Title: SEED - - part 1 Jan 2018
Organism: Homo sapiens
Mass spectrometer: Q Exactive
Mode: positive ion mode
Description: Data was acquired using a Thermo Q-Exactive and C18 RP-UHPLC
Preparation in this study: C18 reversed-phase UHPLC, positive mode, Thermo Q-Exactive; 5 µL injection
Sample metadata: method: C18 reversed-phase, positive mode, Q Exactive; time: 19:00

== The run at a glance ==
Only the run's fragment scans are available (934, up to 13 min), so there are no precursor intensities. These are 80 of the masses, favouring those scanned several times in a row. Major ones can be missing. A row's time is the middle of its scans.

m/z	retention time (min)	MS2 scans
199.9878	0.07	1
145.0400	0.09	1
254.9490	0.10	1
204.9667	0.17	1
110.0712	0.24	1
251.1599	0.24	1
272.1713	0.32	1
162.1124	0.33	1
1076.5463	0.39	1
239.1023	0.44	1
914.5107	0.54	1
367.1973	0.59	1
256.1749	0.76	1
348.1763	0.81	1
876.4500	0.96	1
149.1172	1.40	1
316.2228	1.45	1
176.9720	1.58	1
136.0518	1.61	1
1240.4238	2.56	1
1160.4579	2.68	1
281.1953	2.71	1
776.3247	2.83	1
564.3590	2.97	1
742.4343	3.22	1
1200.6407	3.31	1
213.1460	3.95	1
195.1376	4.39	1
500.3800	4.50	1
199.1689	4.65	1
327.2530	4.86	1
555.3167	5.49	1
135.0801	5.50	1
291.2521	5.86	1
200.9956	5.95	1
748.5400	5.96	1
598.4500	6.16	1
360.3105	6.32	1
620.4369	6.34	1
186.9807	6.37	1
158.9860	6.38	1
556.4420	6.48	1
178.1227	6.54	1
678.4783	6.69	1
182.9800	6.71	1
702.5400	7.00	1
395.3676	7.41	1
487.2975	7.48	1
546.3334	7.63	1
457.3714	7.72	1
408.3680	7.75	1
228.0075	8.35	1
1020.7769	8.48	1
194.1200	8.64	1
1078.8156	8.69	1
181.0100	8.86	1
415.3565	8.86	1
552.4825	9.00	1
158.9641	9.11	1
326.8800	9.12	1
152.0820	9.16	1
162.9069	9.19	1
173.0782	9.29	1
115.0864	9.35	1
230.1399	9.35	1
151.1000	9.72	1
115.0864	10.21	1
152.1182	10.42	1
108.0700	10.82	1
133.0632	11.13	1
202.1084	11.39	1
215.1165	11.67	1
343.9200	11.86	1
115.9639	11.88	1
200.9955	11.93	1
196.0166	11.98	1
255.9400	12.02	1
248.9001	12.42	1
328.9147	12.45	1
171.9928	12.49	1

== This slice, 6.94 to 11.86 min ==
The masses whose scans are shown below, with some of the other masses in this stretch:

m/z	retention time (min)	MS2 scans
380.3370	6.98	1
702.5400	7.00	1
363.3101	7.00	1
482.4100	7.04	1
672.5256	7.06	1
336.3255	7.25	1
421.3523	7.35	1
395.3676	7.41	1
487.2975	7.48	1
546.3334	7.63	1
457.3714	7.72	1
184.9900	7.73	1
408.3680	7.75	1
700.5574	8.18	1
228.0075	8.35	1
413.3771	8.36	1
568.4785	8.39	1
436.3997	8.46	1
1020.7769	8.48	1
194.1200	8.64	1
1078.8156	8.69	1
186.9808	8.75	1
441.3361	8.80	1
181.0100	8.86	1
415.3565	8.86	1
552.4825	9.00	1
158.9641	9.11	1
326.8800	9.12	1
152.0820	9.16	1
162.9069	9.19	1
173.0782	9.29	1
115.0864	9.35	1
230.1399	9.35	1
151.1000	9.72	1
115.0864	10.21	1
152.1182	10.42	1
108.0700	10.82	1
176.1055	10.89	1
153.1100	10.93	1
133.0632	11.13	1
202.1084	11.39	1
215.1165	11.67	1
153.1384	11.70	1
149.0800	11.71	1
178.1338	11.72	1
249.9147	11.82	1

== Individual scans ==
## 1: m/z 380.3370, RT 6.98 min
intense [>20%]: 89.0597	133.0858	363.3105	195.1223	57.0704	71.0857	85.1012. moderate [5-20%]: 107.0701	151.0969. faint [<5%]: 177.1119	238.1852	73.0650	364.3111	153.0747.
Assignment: Likely 3,6,9,12-Tetraoxatetracosan-1-ol, CCCCCCCCCCCCOCCOCCOCCOCCO or a close isomer (C20H42O5, [M+NH4]+). (p = 0.80). Likely class: Organooxygen compounds.
Peak formulas, by exact mass: 363.3105 = C20H43O5+ (loss of NH3); 195.1223 = C8H19O5+; 151.0969 = C6H15O4+; 107.0701 = C4H11O3+; 85.1012 = C6H13+; 71.0857 = C5H11+; 57.0704 = C4H9+

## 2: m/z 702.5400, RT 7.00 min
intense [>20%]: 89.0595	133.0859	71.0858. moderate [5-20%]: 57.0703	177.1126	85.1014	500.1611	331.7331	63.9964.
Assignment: Ion C35H76NO12+, likely [M+NH4]+ of C35H72O12; structure open. (p = 0.93). Likely class: Organooxygen compounds.
Peak formulas, by exact mass: 177.1126 = C8H17O4+; 133.0859 = C6H13O3+; 89.0595 = C4H9O2+; 85.1014 = C6H13+; 71.0858 = C5H11+; 57.0703 = C4H9+

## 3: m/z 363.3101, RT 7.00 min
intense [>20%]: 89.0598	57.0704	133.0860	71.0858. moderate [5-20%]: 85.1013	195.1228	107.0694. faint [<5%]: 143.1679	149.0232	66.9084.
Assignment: Elutes with scan 1, and together they fit one molecule, C20H42O5, as [M+NH4]+ there and [M+H]+ here. C20H42O5, [M+H]+: 3,6,9,12-Tetraoxatetracosan-1-ol or an isomer (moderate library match). CCCCCCCCCCCCOCCOCCOCCOCCO Chain, branch and double-bond positions are not determined.
Peak formulas, by exact mass: 195.1228 = C8H19O5+; 107.0694 = C4H11O3+; 85.1013 = C6H13+; 71.0858 = C5H11+; 57.0704 = C4H9+

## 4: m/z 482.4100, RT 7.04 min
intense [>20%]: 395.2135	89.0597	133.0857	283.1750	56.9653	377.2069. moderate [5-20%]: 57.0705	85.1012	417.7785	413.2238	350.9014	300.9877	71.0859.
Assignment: Fragments with one fitting formula: 89.0597 C4H9O2+, 85.1012 C6H13+, 71.0859 C5H11+, 57.0705 C4H9+. Formula: undetermined. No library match.

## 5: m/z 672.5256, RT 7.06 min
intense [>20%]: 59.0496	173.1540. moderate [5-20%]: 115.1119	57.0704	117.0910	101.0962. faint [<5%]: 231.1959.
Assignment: Ion C34H74NO11+, likely [M+NH4]+ of C34H70O11; structure open. (p = 0.98). Likely class: Organooxygen compounds.
Peak formulas, by exact mass: 173.1540 = C10H21O2+; 117.0910 = C6H13O2+; 115.1119 = C7H15O+; 101.0962 = C6H13O+; 59.0496 = C3H7O+; 57.0704 = C4H9+
Candidates for C34H70O11 [M+NH4]+, with the chance of each: CCCCOC(C)COC(C)COC(C)COC(C)COC(C)COC(C)COC(C)COC(C)COC(C)COC(C)CO 20%; CCCCOCC(C)OCC(C)OCC(C)OCC(C)OCC(C)OCC(C)OCC(C)OCC(C)OCC(C)OCC(C)O (in silico) 18%; other 62%

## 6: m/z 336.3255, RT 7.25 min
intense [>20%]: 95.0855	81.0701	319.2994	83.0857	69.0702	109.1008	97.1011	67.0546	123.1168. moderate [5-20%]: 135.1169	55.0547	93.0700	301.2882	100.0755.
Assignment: Tentatively the lipid FA 22:2 amide (C22H41NO, [M+H]+). (p = 0.61).
Peak formulas, by exact mass: 319.2994 = C22H39O+ (loss of NH3); 301.2882 = C22H37+ (loss of H2O + NH3); 135.1169 = C10H15+; 123.1168 = C9H15+; 109.1008 = C8H13+; 100.0755 = C5H10NO+; 97.1011 = C7H13+; 95.0855 = C7H11+; 93.0700 = C7H9+; 83.0857 = C6H11+; 81.0701 = C6H9+; 69.0702 = C5H9+; 67.0546 = C5H7+; 55.0547 = C4H7+

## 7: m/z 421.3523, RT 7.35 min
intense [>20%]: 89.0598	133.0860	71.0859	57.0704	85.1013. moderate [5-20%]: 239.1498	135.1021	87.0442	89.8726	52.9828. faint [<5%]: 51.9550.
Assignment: Ion C23H49O6+, likely [M+H]+ of C23H48O6; structure open. (p = 0.96). Likely class: Organooxygen compounds.
Peak formulas, by exact mass: 239.1498 = C10H23O6+; 135.1021 = C6H15O3+; 87.0442 = C4H7O2+; 85.1013 = C6H13+; 71.0859 = C5H11+; 57.0704 = C4H9+
Candidates for C23H48O6 [M+H]+, with the chance of each: 2-[2-[2-[2-(2-tridecoxyethoxy)ethoxy]ethoxy]ethoxy]ethanol, CCCCCCCCCCCCCOCCOCCOCCOCCOCCO 48%; other 52%

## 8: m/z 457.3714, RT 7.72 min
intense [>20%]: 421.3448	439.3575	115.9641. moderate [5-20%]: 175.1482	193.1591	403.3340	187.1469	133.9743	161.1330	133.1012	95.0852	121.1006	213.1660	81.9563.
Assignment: Fragments with one fitting formula: 161.1330 C12H17+, 133.1012 C10H13+, 121.1006 C9H13+, 95.0852 C7H11+. Formula: undetermined. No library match.

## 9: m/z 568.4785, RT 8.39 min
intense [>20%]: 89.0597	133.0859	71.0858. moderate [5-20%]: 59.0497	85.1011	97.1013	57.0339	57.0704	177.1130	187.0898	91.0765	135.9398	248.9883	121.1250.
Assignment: Tentatively CCCCCCCCCCCCCCCCOCCOCCOCCOCCOCCOCCOCCO or a related isomer (C30H62O8, [M+NH4]+). (p = 0.63). Likely class: Organooxygen compounds.
Peak formulas, by exact mass: 97.1013 = C7H13+; 85.1011 = C6H13+; 71.0858 = C5H11+; 59.0497 = C3H7O+; 57.0704 = C4H9+; 57.0339 = C3H5O+

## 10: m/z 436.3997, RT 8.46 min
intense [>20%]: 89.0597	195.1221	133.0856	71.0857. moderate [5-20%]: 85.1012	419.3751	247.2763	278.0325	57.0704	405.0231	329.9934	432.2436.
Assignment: Tentatively 2-[2-[2-(2-hexadecoxyethoxy)ethoxy]ethoxy]ethanol, CCCCCCCCCCCCCCCCOCCOCCOCCOCCO or a related isomer (C24H50O5, [M+NH4]+). (p = 0.69). Likely class: Organooxygen compounds.
Peak formulas, by exact mass: 419.3751 = C24H51O5+ (loss of NH3); 195.1221 = C8H19O5+; 85.1012 = C6H13+; 71.0857 = C5H11+; 57.0704 = C4H9+

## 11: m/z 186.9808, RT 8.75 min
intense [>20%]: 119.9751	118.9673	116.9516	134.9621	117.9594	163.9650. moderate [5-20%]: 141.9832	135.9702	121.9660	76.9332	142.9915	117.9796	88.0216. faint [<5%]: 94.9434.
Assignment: Likely inorganic or metal-containing ion. (p = 0.80)

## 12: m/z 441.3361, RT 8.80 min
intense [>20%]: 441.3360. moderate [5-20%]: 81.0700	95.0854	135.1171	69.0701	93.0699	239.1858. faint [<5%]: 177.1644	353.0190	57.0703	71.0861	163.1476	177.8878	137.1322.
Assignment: Ion formula probably C29H45O3+. (p = 0.86).
Peak formulas, by exact mass: 441.3360 = precursor; 177.1644 = C13H21+; 163.1476 = C12H19+; 137.1322 = C10H17+; 135.1171 = C10H15+; 95.0854 = C7H11+; 93.0699 = C7H9+; 81.0700 = C6H9+; 71.0861 = C5H11+; 69.0701 = C5H9+; 57.0703 = C4H9+

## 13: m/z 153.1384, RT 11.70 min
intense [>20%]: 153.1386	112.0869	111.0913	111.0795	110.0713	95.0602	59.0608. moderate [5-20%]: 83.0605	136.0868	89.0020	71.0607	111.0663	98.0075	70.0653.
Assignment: The ion is C9H17N2+. Another ion of the same compound would help confirm this.

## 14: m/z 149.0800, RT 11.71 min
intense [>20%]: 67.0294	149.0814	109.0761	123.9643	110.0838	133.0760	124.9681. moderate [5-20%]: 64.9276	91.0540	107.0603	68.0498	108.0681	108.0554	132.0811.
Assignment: Fragments with one fitting formula: 108.0554 C5H6N3+, 68.0498 C4H6N+, 67.0294 C3H3N2+. Formula: undetermined. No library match.

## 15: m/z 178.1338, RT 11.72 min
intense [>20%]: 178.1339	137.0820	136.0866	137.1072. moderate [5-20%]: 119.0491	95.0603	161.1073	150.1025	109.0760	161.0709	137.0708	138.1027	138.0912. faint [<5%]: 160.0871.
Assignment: Ion formula probably C10H16N3+. A better scan would help confirm this. (p = 0.76).
Peak formulas, by exact mass: 178.1339 = precursor; 161.1073 = C10H13N2+ (loss of NH3); 150.1025 = C8H12N3+ (loss of C2H4); 138.1027 = C7H12N3+ (loss of C3H4); 137.1072 = C8H13N2+ (loss of C2H3N); 136.0866 = C7H10N3+ (loss of C3H6); 109.0760 = C6H9N2+ (loss of C4H7N); 95.0603 = C5H7N2+ (loss of C5H9N)

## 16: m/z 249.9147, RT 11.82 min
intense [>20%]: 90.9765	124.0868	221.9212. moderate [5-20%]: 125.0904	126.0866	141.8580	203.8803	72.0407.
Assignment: Likely inorganic or metal-containing ion. (p = 0.80)

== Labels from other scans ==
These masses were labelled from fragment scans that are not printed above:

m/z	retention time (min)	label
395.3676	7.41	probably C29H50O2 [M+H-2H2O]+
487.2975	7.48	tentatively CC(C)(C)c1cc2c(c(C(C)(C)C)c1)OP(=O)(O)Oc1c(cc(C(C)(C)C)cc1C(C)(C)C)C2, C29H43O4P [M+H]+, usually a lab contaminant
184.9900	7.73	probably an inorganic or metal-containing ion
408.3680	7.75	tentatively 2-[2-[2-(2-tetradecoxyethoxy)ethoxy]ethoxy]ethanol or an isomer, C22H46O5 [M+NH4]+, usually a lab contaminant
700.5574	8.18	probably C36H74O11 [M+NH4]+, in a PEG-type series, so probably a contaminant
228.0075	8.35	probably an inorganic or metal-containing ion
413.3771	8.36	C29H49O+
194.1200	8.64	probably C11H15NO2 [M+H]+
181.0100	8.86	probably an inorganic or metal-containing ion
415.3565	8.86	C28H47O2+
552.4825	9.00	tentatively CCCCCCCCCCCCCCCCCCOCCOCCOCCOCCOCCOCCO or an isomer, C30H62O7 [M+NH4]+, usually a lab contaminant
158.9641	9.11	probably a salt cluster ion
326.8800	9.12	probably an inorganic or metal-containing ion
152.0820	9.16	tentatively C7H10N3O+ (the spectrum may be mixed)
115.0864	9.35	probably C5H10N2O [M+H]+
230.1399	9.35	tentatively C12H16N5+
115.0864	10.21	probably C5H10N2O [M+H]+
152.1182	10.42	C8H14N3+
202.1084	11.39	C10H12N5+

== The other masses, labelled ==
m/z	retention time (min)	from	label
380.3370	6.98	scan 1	likely 3,6,9,12-Tetraoxatetracosan-1-ol or an isomer, C20H42O5 [M+NH4]+, usually a lab contaminant
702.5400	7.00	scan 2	probably C35H72O12 [M+NH4]+
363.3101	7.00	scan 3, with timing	probably [M+H]+ of the molecule that gives 380.3370 (likely 3,6,9,12-Tetraoxatetracosan-1-ol or an isomer), usually a lab contaminant
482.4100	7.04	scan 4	unlabelled
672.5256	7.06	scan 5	probably C34H70O11 [M+NH4]+
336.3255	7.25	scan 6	tentatively FA 22:2 amide, C22H41NO [M+H]+, usually a lab contaminant
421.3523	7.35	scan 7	probably C23H48O6 [M+H]+
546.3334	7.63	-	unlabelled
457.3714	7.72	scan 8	unlabelled
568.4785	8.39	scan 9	tentatively CCCCCCCCCCCCCCCCOCCOCCOCCOCCOCCOCCOCCO or an isomer, C30H62O8 [M+NH4]+, usually a lab contaminant
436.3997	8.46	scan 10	tentatively 2-[2-[2-(2-hexadecoxyethoxy)ethoxy]ethoxy]ethanol or an isomer, C24H50O5 [M+NH4]+, usually a lab contaminant
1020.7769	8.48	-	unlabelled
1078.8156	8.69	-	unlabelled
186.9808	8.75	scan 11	probably an inorganic or metal-containing ion
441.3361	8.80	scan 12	tentatively C29H45O3+
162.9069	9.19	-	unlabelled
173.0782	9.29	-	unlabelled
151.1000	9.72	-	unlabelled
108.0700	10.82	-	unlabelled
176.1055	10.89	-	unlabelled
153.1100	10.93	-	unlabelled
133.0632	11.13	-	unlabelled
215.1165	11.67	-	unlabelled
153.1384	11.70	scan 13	probably C9H17N2+
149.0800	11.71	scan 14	unlabelled
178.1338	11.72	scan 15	tentatively C10H16N3+
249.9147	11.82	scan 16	probably an inorganic or metal-containing ion

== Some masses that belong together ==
- At 6.98 min, 2 masses probably come from one molecule, likely 3,6,9,12-Tetraoxatetracosan-1-ol or an isomer (C20H42O5), usually a lab contaminant: 380.3370 [M+NH4]+ and 363.3101 [M+H]+.